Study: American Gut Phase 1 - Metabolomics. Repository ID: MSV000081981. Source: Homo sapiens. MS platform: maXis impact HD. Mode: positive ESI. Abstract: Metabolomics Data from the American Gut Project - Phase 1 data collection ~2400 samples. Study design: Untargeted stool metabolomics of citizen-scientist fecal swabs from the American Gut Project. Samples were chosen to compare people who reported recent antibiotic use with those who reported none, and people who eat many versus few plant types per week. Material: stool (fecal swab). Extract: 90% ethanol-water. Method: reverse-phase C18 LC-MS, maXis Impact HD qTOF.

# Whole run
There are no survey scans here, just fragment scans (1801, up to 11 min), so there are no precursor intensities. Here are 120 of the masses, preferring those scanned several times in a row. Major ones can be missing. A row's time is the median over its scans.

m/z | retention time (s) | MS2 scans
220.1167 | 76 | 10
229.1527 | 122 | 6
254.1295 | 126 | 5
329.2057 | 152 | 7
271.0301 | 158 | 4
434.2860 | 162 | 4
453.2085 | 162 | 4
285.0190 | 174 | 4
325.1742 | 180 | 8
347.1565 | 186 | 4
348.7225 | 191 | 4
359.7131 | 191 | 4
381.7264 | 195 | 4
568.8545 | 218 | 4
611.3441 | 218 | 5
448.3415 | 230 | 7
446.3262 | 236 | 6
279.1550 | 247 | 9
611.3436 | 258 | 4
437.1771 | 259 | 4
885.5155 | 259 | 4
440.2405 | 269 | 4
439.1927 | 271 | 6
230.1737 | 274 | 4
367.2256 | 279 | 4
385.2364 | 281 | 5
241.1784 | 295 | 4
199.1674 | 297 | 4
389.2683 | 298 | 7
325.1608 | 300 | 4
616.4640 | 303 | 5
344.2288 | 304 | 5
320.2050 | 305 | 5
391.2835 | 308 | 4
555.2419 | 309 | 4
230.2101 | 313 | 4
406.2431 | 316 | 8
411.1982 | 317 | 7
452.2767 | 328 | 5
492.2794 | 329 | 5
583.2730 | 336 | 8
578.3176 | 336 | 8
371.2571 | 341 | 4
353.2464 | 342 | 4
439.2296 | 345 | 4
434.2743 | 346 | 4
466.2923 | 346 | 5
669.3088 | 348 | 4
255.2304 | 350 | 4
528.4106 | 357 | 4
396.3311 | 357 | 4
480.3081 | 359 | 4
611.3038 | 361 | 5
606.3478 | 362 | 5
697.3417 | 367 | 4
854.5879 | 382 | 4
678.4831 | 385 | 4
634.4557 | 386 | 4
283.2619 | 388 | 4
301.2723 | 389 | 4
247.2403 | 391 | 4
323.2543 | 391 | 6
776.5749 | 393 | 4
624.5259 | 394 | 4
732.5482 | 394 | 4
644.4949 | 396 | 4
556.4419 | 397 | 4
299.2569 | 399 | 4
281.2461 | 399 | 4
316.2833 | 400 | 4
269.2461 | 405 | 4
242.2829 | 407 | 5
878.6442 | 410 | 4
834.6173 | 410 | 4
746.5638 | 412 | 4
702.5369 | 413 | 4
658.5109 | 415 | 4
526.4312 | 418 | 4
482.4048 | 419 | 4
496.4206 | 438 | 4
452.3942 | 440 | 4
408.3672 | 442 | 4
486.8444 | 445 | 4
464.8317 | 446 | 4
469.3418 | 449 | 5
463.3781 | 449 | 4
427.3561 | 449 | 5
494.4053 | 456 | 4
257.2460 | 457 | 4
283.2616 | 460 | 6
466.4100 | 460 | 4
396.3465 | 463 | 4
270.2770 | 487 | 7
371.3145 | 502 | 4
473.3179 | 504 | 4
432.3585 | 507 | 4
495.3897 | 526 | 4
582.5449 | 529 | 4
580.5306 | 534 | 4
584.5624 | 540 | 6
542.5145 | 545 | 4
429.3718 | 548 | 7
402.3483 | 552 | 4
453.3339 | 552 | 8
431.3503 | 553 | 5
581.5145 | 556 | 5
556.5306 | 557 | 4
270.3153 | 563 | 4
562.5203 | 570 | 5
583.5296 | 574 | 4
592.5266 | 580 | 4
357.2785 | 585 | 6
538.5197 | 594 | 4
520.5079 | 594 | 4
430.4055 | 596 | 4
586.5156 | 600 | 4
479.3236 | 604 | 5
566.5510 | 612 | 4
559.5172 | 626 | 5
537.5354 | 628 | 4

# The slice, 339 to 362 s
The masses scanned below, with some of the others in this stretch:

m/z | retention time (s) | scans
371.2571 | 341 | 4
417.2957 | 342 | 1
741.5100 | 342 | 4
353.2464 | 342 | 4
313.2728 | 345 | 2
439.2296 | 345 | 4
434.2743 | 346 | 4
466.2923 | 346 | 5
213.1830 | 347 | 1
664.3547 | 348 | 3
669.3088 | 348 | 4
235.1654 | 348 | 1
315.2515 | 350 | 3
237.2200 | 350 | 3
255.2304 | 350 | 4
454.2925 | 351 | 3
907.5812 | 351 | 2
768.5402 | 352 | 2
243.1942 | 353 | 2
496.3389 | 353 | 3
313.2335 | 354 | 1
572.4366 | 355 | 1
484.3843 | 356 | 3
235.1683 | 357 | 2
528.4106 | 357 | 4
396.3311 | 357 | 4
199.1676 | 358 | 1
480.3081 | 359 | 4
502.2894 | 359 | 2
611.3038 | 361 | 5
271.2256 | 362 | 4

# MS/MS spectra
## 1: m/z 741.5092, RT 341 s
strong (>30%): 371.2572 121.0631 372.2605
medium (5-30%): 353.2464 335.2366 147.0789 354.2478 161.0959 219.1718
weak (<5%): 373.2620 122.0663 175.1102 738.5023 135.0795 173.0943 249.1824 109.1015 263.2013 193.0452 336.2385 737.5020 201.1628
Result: The ion is C48H69O6+. Class: Steroids and steroid derivatives.
Peak assignments:
  m/z 371.2572 C24H35O3+
  m/z 353.2464 C24H33O2+
  m/z 219.1718 C15H23O+
  m/z 175.1102 C12H15O+
  m/z 161.0959 C11H13O+
  m/z 147.0789 C10H11O+
  m/z 121.0631 C8H9O+

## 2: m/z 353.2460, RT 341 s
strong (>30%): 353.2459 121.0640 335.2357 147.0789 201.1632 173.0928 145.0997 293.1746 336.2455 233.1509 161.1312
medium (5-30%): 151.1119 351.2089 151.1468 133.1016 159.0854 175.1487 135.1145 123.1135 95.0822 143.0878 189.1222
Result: Ion formula probably C24H33O2+. Class: Steroids and steroid derivatives.
Peak assignments:
  m/z 353.2459 C24H33O2+ precursor
  m/z 335.2357 C24H31O+
  m/z 233.1509 C15H21O2+
  m/z 201.1632 C15H21+
  m/z 173.0928 C12H13O+
  m/z 161.1312 C12H17+
  m/z 151.1468 C11H19+
  m/z 151.1119 C10H15O+
  m/z 147.0789 C10H11O+
  m/z 145.0997 C11H13+
  m/z 135.1145 C10H15+
  m/z 133.1016 C10H13+
  m/z 121.0640 C8H9O+
Candidates for C24H32O2 [M+H]+, with the chance of each:
  Quinbolone, CC12C=CC(=O)C=C1CCC1C2CCC2(C)C(OC3=CCCC3)CCC12 0.25
  CC12CCC3C(CCC4=CC(=O)C=CC43C)C1CCC1(CCCC1=O)C2 0.06
  not listed 0.69

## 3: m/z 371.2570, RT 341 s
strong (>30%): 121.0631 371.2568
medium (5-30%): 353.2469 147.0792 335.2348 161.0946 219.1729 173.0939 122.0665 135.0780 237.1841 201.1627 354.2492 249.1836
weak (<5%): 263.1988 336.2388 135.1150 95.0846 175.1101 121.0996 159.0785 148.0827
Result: The ion is C24H35O3+. Class: Steroids and steroid derivatives.
Peak assignments:
  m/z 371.2568 C24H35O3+ precursor
  m/z 353.2469 C24H33O2+
  m/z 335.2348 C24H31O+
  m/z 263.1988 C17H27O2+
  m/z 249.1836 C16H25O2+
  m/z 237.1841 C15H25O2+
  m/z 219.1729 C15H23O+
  m/z 201.1627 C15H21+
  m/z 173.0939 C12H13O+
  m/z 161.0946 C11H13O+
  m/z 147.0792 C10H11O+
  m/z 135.0780 C9H11O+
  m/z 121.0631 C8H9O+

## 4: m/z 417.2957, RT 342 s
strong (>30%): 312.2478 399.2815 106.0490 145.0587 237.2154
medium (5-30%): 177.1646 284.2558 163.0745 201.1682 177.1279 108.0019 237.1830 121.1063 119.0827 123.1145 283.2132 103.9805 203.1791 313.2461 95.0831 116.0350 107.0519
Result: Ion formula probably C21H41N2O6+. This scan alone may not settle the call.
Peak assignments:
  m/z 399.2815 C21H39N2O5+
  m/z 313.2461 C17H33N2O3+
  m/z 312.2478 C18H34NO3+
  m/z 284.2558 C17H34NO2+
  m/z 283.2132 C19H27N2+
  m/z 237.1830 C15H25O2+
  m/z 203.1791 C15H23+
  m/z 163.0745 C10H11O2+
  m/z 145.0587 C5H9N2O3+
  m/z 123.1145 C9H15+
  m/z 119.0827 C9H11+
  m/z 106.0490 C3H8NO3+
  m/z 95.0831 C7H11+

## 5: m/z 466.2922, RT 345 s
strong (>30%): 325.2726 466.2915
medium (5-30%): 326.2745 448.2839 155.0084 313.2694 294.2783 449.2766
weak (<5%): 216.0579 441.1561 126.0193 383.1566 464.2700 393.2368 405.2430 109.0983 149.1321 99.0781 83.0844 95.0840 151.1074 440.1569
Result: LPE 17:1, C22H44NO7P, [M+H]+; lysophosphatidylethanolamine by its class-specific fragments. Double-bond position and branching are not determined.
Peak assignments:
  m/z 466.2915 C22H45NO7P+ precursor
  m/z 325.2726 C20H37O3+
  m/z 313.2694 C19H37O3+
  m/z 294.2783 C19H36NO+
  m/z 155.0084 C3H8O5P+

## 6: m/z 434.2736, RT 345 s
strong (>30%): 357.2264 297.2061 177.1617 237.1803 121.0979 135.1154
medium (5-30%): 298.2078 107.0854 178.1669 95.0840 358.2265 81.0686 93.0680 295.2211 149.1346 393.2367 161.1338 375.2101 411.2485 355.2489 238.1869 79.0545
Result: The ion is C21H40NO8+. Class: Carboxylic acids and derivatives.
Peak assignments:
  m/z 357.2264 C19H33O6+
  m/z 295.2211 C18H31O3+
  m/z 237.1803 C15H25O2+
  m/z 177.1617 C13H21+
  m/z 135.1154 C10H15+
  m/z 107.0854 C8H11+
  m/z 95.0840 C7H11+
  m/z 93.0680 C7H9+
  m/z 81.0686 C6H9+
  m/z 79.0545 C6H7+

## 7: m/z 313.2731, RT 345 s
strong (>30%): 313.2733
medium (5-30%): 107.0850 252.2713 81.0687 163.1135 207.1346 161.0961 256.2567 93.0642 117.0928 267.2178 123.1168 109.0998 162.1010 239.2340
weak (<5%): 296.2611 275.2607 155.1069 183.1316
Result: Ion formula probably C19H37O3+. This scan alone may not settle the call.

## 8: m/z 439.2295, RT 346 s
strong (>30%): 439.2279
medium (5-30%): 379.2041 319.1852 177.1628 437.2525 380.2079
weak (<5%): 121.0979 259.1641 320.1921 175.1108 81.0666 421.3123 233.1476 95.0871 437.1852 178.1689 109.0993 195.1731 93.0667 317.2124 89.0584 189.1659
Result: Likely formula C21H36O8 ([M+Na]+, ion C21H36NaO8+). Class: Carboxylic acids and derivatives.
Peak assignments:
  m/z 439.2279 C21H36NaO8+ precursor
  m/z 379.2041 C19H32NaO6+
  m/z 259.1641 C15H24NaO2+
  m/z 233.1476 C13H22NaO2+
  m/z 195.1731 C13H23O+
  m/z 177.1628 C13H21+
  m/z 175.1108 C12H15O+
  m/z 89.0584 C4H9O2+

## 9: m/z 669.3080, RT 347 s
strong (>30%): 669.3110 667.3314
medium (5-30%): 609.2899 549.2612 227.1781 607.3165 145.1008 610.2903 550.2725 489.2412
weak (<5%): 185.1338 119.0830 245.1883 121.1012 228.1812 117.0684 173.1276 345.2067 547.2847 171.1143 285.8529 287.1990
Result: Ion formula probably C31H50NaO14+.
Peak assignments:
  m/z 609.2899 C31H45O12+
  m/z 489.2412 C25H38NaO8+
  m/z 287.1990 C19H27O2+
  m/z 245.1883 C17H25O+
  m/z 227.1781 C17H23+
  m/z 145.1008 C11H13+
  m/z 121.1012 C9H13+
  m/z 117.0684 C9H9+

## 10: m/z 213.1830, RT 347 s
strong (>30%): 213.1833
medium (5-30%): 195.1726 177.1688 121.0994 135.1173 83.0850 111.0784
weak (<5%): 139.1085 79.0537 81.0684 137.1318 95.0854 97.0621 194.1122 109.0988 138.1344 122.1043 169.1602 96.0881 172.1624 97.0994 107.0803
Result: The ion is C13H25O2+.
Peak assignments:
  m/z 213.1833 C13H25O2+ precursor
  m/z 195.1726 C13H23O+
  m/z 137.1318 C10H17+
  m/z 135.1173 C10H15+
  m/z 111.0784 C7H11O+
  m/z 109.0988 C8H13+
  m/z 97.0994 C7H13+
  m/z 97.0621 C6H9O+
  m/z 95.0854 C7H11+
  m/z 83.0850 C6H11+
  m/z 81.0684 C6H9+
  m/z 79.0537 C6H7+

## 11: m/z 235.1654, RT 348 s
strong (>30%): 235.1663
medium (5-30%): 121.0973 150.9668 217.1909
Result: Ion formula probably C15H23O2+. This scan alone may not settle the call.

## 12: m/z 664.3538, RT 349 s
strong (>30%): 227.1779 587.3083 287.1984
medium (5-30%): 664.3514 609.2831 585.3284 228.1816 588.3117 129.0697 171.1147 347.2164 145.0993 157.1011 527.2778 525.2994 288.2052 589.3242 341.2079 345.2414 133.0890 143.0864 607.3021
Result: Ion formula probably C31H54NO14+. Another ion of the same compound would help confirm this.
Peak assignments:
  m/z 664.3514 C31H54NO14+ precursor
  m/z 527.2778 C27H43O10+
  m/z 525.2994 C28H45O9+
  m/z 347.2164 C21H31O4+
  m/z 345.2414 C22H33O3+
  m/z 341.2079 C22H29O3+
  m/z 287.1984 C19H27O2+
  m/z 227.1779 C17H23+
  m/z 171.1147 C13H15+
  m/z 157.1011 C12H13+
  m/z 145.0993 C11H13+
  m/z 129.0697 C10H9+

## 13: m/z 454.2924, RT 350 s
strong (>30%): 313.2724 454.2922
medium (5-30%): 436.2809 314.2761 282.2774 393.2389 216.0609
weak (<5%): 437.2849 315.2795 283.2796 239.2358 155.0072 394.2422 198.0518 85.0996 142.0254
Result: [M+H]+ of LPE 16:0, C21H44NO7P (rule-based lipid annotation). The spectrum gives chain length, not branching or attachment site.
Peak assignments:
  m/z 454.2922 C21H45NO7P+ precursor
  m/z 436.2809 C21H43NO6P+
  m/z 393.2389 C19H38O6P+
  m/z 313.2724 C19H37O3+
  m/z 282.2774 C18H36NO+
  m/z 216.0609 C5H15NO6P+

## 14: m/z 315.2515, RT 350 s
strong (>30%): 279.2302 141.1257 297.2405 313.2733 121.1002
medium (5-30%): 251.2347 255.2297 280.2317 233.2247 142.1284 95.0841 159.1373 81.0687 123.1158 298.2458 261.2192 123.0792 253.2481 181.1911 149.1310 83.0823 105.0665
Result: Likely formula C18H34O4 ([M+H]+, ion C18H35O4+).
Peak assignments:
  m/z 297.2405 C18H33O3+
  m/z 279.2302 C18H31O2+
  m/z 261.2192 C18H29O+
  m/z 255.2297 C16H31O2+
  m/z 253.2481 C17H33O+
  m/z 251.2347 C17H31O+
  m/z 233.2247 C17H29+
  m/z 159.1373 C9H19O2+
  m/z 149.1310 C11H17+
  m/z 141.1257 C9H17O+
  m/z 123.1158 C9H15+
  m/z 123.0792 C8H11O+
  m/z 121.1002 C9H13+
  m/z 95.0841 C7H11+
  m/z 81.0687 C6H9+

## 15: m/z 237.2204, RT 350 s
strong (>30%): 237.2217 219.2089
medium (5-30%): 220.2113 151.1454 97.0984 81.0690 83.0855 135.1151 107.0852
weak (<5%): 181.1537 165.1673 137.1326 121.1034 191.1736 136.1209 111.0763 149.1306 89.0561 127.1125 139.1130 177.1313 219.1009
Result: The ion is C16H29O+.
Peak assignments:
  m/z 237.2217 C16H29O+ precursor
  m/z 219.2089 C16H27+
  m/z 151.1454 C11H19+
  m/z 149.1306 C11H17+
  m/z 137.1326 C10H17+
  m/z 135.1151 C10H15+
  m/z 107.0852 C8H11+
  m/z 97.0984 C7H13+
  m/z 83.0855 C6H11+
  m/z 81.0690 C6H9+
Candidates for C16H28O [M+H]+, with the chance of each:
  Ambroxide, CC1(C)CCCC2(C)C1CCC1(C)OCCC12 0.10
  not listed 0.90

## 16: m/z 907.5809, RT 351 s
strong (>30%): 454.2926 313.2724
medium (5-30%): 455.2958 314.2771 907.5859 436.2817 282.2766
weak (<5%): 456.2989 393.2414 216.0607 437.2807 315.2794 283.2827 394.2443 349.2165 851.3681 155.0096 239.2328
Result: Appears at about the same time as scan 13, and together they fit one molecule, C21H44NO7P, as [M+H]+ there and [2M+H]+ here. That would make the ion C42H89N2O14P2+.
Peak assignments:
  m/z 282.2766 C18H36NO+

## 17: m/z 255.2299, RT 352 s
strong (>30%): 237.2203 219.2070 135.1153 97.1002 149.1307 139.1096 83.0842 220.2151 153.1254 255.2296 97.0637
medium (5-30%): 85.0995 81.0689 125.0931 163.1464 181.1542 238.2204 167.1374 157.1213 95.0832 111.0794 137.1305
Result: The ion is C16H31O2+.
Peak assignments:
  m/z 255.2296 C16H31O2+ precursor
  m/z 237.2203 C16H29O+
  m/z 219.2070 C16H27+
  m/z 157.1213 C9H17O2+
  m/z 153.1254 C10H17O+
  m/z 139.1096 C9H15O+
  m/z 137.1305 C10H17+
  m/z 135.1153 C10H15+
  m/z 111.0794 C7H11O+
  m/z 97.1002 C7H13+
  m/z 97.0637 C6H9O+
  m/z 95.0832 C7H11+
  m/z 85.0995 C6H13+
  m/z 83.0842 C6H11+
  m/z 81.0689 C6H9+

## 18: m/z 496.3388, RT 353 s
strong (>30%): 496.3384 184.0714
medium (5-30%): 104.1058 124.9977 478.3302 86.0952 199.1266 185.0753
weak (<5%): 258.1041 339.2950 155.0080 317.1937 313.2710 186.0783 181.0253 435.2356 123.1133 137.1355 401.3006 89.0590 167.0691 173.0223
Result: Fragments are those of a lysophosphatidylcholine. Mass fits LPC 16:0, C24H50NO7P, as [M+H]+. The spectrum gives chain length, not branching or attachment site.
Peak assignments:
  m/z 496.3384 C24H51NO7P+ precursor
  m/z 184.0714 C5H15NO4P+
  m/z 155.0080 C3H8O5P+
  m/z 124.9977 C2H6O4P+
  m/z 104.1058 C5H14NO+
  m/z 86.0952 C5H12N+

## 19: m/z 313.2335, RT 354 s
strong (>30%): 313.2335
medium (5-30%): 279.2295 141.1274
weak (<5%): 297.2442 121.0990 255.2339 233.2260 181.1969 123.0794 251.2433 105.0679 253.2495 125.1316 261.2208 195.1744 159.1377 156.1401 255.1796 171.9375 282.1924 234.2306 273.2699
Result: Ion formula probably C18H33O4+. This spectrum alone may not be enough to confirm it.

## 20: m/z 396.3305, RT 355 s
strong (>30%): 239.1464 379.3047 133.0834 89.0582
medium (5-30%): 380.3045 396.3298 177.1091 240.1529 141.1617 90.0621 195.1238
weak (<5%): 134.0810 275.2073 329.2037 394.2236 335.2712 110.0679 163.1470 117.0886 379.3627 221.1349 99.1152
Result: Tentatively 2-[2-[2-[2-(2-decoxyethoxy)ethoxy]ethoxy]ethoxy]ethanol, CCCCCCCCCCOCCOCCOCCOCCOCCO or a related isomer (C20H42O6, [M+NH4]+). Class: Organooxygen compounds.
Peak assignments:
  m/z 396.3298 C20H46NO6+ precursor
  m/z 379.3047 C20H43O6+
  m/z 239.1464 C10H23O6+
  m/z 177.1091 C8H17O4+
  m/z 141.1617 C10H21+
  m/z 133.0834 C6H13O3+
  m/z 89.0582 C4H9O2+

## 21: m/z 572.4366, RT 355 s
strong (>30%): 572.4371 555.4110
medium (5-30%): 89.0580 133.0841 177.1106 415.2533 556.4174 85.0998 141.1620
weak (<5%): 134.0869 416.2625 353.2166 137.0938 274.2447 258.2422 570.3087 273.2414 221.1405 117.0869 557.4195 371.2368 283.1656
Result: Likely formula C28H58O10 ([M+NH4]+, ion C28H62NO10+). Class: Organooxygen compounds. This scan alone may not settle the call.
Peak assignments:
  m/z 572.4371 C28H62NO10+ precursor
  m/z 555.4110 C28H59O10+
  m/z 415.2533 C18H39O10+
  m/z 283.1656 C19H23O2+
  m/z 273.2414 C16H33O3+
  m/z 258.2422 C15H32NO2+
  m/z 177.1106 C8H17O4+
  m/z 141.1620 C10H21+
  m/z 137.0938 C9H13O+
  m/z 133.0841 C6H13O3+
  m/z 89.0580 C4H9O2+
  m/z 85.0998 C6H13+
Candidates for C28H58O10 [M+NH4]+, with the chance of each:
  CCCCCCCCCCOCCOCCOCCOCCOCCOCCOCCOCCOCCO 0.39
  CC(C)CCCCCCCOCCOCCOCCOCCOCCOCCOCCOCCOCCO 0.03
  not listed 0.58

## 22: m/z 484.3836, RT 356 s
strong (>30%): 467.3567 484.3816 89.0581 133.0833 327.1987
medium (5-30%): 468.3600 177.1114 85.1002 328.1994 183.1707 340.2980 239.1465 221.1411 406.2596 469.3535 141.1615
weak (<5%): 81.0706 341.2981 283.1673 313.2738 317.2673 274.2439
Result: Tentatively CCCCCCCCCCOCCOCCOCCOCCOCCOCCOCCO or a related isomer (C24H50O8, [M+NH4]+). Class: Organooxygen compounds.
Peak assignments:
  m/z 484.3816 C24H54NO8+ precursor
  m/z 467.3567 C24H51O8+
  m/z 341.2981 C21H41O3+
  m/z 327.1987 C14H31O8+
  m/z 239.1465 C10H23O6+
  m/z 183.1707 C12H23O+
  m/z 177.1114 C8H17O4+
  m/z 141.1615 C10H21+
  m/z 133.0833 C6H13O3+
  m/z 89.0581 C4H9O2+
  m/z 85.1002 C6H13+
  m/z 81.0706 C6H9+

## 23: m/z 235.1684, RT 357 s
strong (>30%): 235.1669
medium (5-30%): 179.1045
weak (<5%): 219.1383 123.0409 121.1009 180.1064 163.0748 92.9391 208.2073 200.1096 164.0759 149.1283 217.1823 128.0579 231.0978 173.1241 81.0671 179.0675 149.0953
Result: [M+H]+ of C15H22O2, probably 3,5-Ditert-butyl-4-hydroxybenzaldehyde, CC(C)(C)c1cc(C=O)cc(C(C)(C)C)c1O. This scan alone may not settle the call.
Peak assignments:
  m/z 235.1669 C15H23O2+ precursor
  m/z 219.1383 C14H19O2+
  m/z 179.1045 C11H15O2+
  m/z 163.0748 C10H11O2+
  m/z 149.0953 C10H13O+
  m/z 121.1009 C9H13+
Candidates for C15H22O2 [M+H]+, with the chance of each:
  3,5-Ditert-butyl-4-hydroxybenzaldehyde, CC(C)(C)c1cc(C=O)cc(C(C)(C)C)c1O 0.74
  3,5-Di-tert-butylsalicylaldehyde, CC(C)(C)c1cc(C=O)c(O)c(C(C)(C)C)c1 0.11
  not listed 0.15

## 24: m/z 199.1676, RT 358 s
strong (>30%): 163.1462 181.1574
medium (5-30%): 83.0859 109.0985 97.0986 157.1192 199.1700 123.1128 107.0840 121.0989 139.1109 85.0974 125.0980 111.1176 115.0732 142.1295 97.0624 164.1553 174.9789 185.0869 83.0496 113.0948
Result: [M+H]+ of C12H22O2; probably gamma-Dodecalactone, CCCCCCCCC1CCC(=O)O1 or a near isomer. Class: Lactones.
Peak assignments:
  m/z 181.1574 C12H21O+
  m/z 163.1462 C12H19+
  m/z 157.1192 C9H17O2+
  m/z 139.1109 C9H15O+
  m/z 121.0989 C9H13+
  m/z 115.0732 C6H11O2+
  m/z 113.0948 C7H13O+
  m/z 109.0985 C8H13+
  m/z 107.0840 C8H11+
  m/z 97.0986 C7H13+
  m/z 97.0624 C6H9O+
  m/z 83.0859 C6H11+
  m/z 83.0496 C5H7O+

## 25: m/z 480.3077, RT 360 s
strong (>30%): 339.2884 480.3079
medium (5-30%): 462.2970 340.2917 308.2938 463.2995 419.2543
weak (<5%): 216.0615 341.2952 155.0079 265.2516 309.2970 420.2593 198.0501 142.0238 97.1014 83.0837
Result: Level 3: LPE 18:1 | C23H46NO7P | [M+H]+. Double-bond position and branching are not determined.
Peak assignments:
  m/z 480.3079 C23H47NO7P+ precursor
  m/z 462.2970 C23H45NO6P+
  m/z 419.2543 C21H40O6P+
  m/z 339.2884 C21H39O3+
  m/z 308.2938 C20H38NO+

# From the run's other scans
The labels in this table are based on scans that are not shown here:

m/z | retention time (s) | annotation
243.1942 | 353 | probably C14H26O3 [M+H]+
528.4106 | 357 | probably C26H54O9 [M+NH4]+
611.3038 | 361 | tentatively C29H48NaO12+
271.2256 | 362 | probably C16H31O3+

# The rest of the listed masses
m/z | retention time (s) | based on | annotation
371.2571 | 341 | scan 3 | C24H35O3+
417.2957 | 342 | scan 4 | tentatively C21H41N2O6+
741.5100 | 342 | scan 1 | C48H69O6+
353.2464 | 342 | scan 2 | tentatively C24H33O2+
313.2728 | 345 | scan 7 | tentatively C19H37O3+
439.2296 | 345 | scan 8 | probably C21H36O8 [M+Na]+
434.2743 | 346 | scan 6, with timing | probably [M+NH4]+ of the molecule that gives 439.2296 (C21H36O8)
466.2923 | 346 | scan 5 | LPE 17:1, C22H44NO7P [M+H]+
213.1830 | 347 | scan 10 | C13H25O2+
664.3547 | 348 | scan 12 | tentatively C31H54NO14+
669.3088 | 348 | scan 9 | tentatively C31H50NaO14+
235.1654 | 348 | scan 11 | tentatively C15H23O2+
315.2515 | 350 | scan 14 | probably C18H34O4 [M+H]+
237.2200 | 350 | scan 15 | C16H29O+
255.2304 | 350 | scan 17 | C16H31O2+
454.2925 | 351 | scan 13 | LPE 16:0, C21H44NO7P [M+H]+
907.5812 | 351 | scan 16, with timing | probably [2M+H]+ of the molecule that gives 454.2925 (LPE 16:0)
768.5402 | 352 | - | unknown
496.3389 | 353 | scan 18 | LPC 16:0, C24H50NO7P [M+H]+
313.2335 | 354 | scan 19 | tentatively C18H33O4+
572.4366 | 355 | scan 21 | probably C28H58O10 [M+NH4]+
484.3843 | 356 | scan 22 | tentatively CCCCCCCCCCOCCOCCOCCOCCOCCOCCOCCO or an isomer, C24H50O8 [M+NH4]+, usually a lab contaminant
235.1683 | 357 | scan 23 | likely 3,5-Ditert-butyl-4-hydroxybenzaldehyde, C15H22O2 [M+H]+, usually a lab contaminant
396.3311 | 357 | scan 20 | tentatively 2-[2-[2-[2-(2-decoxyethoxy)ethoxy]ethoxy]ethoxy]ethanol or an isomer, C20H42O6 [M+NH4]+, usually a lab contaminant
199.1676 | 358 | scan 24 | likely gamma-Dodecalactone or an isomer, C12H22O2 [M+H]+
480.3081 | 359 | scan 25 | LPE 18:1, C23H46NO7P [M+H]+
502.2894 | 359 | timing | probably [M+Na]+ of the molecule that gives 480.3081 (LPE 18:1)

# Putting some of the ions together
- At 345 s, 2 masses probably come from one molecule, C21H36O8: 439.2296 [M+Na]+ and 434.2743 [M+NH4]+.
- At 351 s, 2 masses probably come from one molecule, LPE 16:0 (C21H44NO7P): 454.2925 [M+H]+ and 907.5812 [2M+H]+.
- At 359 s, 2 masses probably come from one molecule, LPE 18:1 (C23H46NO7P): 480.3081 [M+H]+ and 502.2894 [M+Na]+.